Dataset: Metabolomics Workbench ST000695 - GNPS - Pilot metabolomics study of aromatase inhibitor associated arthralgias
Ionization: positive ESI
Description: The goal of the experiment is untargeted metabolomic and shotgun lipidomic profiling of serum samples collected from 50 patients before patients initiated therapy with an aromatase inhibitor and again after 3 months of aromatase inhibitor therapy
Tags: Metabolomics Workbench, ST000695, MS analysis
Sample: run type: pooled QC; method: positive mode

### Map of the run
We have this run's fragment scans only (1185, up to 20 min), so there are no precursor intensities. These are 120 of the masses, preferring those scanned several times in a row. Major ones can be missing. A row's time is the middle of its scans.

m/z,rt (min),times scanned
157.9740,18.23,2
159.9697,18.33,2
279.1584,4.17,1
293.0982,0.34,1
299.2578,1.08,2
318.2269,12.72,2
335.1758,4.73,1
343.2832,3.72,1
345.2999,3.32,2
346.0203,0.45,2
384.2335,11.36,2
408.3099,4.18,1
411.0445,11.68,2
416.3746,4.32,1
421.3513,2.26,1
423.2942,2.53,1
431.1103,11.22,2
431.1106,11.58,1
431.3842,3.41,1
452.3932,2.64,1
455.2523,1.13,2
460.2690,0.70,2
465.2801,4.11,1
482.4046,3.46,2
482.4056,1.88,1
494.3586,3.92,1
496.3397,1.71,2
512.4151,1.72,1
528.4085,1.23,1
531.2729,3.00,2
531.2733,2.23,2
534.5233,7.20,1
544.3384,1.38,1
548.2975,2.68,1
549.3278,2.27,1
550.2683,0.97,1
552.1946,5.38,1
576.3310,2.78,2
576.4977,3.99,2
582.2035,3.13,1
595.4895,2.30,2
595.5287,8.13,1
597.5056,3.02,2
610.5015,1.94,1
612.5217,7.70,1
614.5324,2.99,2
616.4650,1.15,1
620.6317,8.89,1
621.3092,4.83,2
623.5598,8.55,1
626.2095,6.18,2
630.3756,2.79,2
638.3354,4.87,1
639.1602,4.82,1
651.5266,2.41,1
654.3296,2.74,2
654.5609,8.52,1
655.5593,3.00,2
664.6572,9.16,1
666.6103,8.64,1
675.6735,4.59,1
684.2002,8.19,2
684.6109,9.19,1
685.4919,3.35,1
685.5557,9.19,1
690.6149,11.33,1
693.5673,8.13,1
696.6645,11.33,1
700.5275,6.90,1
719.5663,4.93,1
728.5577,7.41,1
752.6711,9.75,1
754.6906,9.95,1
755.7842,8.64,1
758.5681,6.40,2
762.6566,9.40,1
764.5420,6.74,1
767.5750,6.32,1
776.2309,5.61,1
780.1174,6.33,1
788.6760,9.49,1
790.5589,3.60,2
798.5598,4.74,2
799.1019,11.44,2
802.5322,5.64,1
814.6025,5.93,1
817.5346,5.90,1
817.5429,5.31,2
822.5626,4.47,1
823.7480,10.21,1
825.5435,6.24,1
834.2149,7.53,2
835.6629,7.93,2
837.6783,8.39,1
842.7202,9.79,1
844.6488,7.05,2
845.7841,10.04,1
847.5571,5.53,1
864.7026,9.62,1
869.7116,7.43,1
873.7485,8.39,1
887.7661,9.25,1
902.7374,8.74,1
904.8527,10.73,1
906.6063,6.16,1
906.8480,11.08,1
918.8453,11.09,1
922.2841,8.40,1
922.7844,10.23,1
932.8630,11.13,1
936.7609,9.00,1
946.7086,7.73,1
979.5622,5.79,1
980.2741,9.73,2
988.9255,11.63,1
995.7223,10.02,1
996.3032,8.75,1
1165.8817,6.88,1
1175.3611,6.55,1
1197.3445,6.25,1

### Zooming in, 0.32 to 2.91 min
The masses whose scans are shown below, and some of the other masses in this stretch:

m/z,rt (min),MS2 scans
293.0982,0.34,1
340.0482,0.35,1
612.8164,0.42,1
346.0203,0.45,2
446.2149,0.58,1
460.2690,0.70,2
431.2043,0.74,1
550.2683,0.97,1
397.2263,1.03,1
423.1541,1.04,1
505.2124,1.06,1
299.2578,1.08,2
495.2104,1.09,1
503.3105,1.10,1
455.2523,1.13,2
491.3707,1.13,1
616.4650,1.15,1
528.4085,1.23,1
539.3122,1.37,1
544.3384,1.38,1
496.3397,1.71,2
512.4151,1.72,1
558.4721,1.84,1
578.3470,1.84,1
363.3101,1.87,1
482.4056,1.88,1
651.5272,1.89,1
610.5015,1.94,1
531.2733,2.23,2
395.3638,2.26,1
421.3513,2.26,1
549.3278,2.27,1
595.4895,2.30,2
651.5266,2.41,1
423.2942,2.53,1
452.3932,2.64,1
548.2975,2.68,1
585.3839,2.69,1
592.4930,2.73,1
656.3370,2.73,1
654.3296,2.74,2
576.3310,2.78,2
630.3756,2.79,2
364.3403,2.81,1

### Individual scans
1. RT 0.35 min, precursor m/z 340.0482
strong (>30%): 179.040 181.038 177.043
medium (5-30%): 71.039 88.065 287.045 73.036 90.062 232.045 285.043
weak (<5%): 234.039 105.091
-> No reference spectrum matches. Ranked ion formulas (unconfirmed): C14H14NO7S+ 0.69. If right, neutral C14H13NO7S, [M+H]+. Assuming C14H14NO7S+: assigned product ions: 285.043 C12H13O6S+, 234.039 C11H8NO5+, 232.045 C8H10NO7+.

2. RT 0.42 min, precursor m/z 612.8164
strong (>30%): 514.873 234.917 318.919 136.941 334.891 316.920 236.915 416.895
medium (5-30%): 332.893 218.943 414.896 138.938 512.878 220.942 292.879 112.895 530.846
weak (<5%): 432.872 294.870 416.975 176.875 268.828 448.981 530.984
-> Reads as inorganic or metal-containing ion.

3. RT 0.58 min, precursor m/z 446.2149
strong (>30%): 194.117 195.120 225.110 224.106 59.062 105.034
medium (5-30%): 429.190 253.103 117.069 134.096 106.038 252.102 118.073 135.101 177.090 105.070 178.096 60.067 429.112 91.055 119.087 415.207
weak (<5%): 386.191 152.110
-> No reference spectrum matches. Formula: undetermined. Mass differences fit NH3 to 429.190. Fragments with one fitting formula: 134.096 C9H12N+, 119.087 C9H11+, 91.055 C7H7+.

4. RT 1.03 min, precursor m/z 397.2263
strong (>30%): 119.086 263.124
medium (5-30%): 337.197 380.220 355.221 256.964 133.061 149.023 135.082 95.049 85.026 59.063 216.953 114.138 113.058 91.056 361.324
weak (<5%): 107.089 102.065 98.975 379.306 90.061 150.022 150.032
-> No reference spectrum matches. Formula: undetermined. Fragments with one fitting formula: 135.082 C9H11O+, 119.086 C9H11+, 91.056 C7H7+.

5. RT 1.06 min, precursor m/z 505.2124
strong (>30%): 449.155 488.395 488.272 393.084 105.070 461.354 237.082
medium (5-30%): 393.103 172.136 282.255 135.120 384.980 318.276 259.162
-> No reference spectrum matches. Formula: undetermined. Mass differences fit C4H8 to 449.155. Fragments with one fitting formula: 105.070 C8H9+.

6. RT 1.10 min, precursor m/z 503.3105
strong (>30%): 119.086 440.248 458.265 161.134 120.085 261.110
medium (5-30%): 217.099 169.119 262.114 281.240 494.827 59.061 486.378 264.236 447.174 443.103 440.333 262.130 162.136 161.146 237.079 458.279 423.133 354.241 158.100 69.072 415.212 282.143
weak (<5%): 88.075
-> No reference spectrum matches. Formula: undetermined. Fragments with one fitting formula: 161.134 C12H17+, 119.086 C9H11+, 59.061 C2H7N2+.

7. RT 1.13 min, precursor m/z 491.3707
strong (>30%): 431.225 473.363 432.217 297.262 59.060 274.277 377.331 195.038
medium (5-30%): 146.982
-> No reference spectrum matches. Formula: undetermined. Mass differences fit H2O to 473.363. Fragments with one fitting formula: 59.060 C2H7N2+.

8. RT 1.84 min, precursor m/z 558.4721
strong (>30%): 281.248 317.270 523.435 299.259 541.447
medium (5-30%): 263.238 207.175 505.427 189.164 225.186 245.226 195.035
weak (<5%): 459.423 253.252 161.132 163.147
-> Best ion formula, uncertain: C32H64NO6+.
Fragment ions: 189.164 C14H21+ | 207.175 C14H23O+ | 225.186 C14H25O2+ | 245.226 C18H29+ | 263.238 C18H31O+ | 281.248 C18H33O2+ | 299.259 C18H35O3+ | 317.270 C18H37O4+ | 459.423 C31H55O2+ | 505.427 C32H57O4+ (loss of 2 H2O + NH3) | 523.435 C32H59O5+ (loss of H2O + NH3) | 541.447 C32H61O6+ (loss of NH3)

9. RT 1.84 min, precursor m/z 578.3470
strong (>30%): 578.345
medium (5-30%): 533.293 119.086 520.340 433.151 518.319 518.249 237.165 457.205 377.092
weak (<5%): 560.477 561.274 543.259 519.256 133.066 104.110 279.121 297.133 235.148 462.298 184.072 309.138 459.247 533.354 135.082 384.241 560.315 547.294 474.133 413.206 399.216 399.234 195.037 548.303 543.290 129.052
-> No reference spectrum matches. Formula: undetermined. Mass differences fit C2H7N to 533.293. Fragments with one fitting formula: 135.082 C9H11O+, 119.086 C9H11+.

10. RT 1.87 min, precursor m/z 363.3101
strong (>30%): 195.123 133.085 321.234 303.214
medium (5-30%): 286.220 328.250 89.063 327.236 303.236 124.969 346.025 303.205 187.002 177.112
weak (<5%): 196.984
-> Best ion formula, uncertain: C20H43O5+. This scan alone may not settle the call.

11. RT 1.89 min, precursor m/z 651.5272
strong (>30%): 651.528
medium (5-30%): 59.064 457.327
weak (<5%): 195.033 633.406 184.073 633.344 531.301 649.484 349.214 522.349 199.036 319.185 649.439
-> Ion formula C38H71N2O6+; adduct and structure open. Another ion of the same compound would help confirm this.

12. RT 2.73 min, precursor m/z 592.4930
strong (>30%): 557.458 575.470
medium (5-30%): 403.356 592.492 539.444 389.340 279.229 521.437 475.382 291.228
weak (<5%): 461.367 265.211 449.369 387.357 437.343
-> C36H66NO5+; most likely C36H62O5 as [M+NH4]+. No structure assigned.
Fragment ions: 389.340 C26H45O2+ | 403.356 C27H47O2+ | 461.367 C29H49O4+ | 475.382 C30H51O4+ | 521.437 C36H57O2+ | 539.444 C36H59O3+ (loss of 2 H2O + NH3) | 557.458 C36H61O4+ (loss of H2O + NH3) | 575.470 C36H63O5+ (loss of NH3) | 592.492 C36H66NO5+ precursor

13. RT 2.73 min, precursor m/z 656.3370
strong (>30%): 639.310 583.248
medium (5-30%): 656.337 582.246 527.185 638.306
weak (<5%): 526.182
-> Best ion formula, uncertain: C33H54NO8P2+. The selected precursor is its M+2 isotope peak.

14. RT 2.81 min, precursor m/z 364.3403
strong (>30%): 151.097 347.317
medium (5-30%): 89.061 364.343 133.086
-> Likely 2-[2-(2-tetradecoxyethoxy)ethoxy]ethanol, CCCCCCCCCCCCCCOCCOCCOCCO or a close isomer (C20H42O4, [M+NH4]+). Class: Organooxygen compounds.
Fragment ions: 151.097 C6H15O4+ | 347.317 C20H43O4+ (loss of NH3) | 364.343 C20H46NO4+ precursor

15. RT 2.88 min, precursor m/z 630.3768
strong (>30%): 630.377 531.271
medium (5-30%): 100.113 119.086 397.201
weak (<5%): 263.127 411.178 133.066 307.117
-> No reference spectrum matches. Ranked ion formulas (unconfirmed): C32H57NO9P+ 0.20. Fragments with one fitting formula: 119.086 C9H11+, 100.113 C6H14N+.

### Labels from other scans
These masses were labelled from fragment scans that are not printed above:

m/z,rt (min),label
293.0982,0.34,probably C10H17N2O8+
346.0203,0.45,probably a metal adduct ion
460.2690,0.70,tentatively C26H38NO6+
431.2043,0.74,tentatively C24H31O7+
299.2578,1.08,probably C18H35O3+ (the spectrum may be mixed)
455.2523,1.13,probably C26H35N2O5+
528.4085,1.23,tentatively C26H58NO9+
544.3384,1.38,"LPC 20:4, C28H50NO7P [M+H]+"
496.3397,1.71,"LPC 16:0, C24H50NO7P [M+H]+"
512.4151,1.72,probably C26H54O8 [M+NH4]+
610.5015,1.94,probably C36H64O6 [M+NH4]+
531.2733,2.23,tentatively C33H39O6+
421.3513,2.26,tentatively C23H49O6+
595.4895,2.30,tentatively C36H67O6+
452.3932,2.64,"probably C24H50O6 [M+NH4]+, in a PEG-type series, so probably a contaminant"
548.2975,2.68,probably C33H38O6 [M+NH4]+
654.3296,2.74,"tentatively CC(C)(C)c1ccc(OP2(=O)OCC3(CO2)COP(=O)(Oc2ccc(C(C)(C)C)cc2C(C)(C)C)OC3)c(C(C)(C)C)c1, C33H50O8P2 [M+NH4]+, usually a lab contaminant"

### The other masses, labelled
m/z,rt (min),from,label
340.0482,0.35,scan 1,unknown
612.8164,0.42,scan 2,probably an inorganic or metal-containing ion
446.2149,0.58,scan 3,unknown
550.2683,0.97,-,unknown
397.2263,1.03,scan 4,unknown
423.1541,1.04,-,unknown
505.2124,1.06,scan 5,unknown
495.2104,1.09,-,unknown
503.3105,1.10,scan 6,unknown
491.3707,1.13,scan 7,unknown
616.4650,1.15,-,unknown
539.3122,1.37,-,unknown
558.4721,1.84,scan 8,tentatively C32H64NO6+
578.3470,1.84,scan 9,unknown
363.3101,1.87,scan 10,tentatively C20H43O5+
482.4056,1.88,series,"probably an ethoxylated polymer, one of a series 44.026 Da apart in neutral mass"
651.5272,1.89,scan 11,probably C38H71N2O6+
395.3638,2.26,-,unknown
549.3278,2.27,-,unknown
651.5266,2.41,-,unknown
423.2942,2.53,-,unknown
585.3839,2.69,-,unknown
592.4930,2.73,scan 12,probably C36H62O5 [M+NH4]+
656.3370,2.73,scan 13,perhaps an isotope peak of C33H54NO8P2+
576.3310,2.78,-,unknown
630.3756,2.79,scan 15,unknown
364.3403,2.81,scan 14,"likely 2-[2-(2-tetradecoxyethoxy)ethoxy]ethanol or an isomer, C20H42O4 [M+NH4]+, usually a lab contaminant"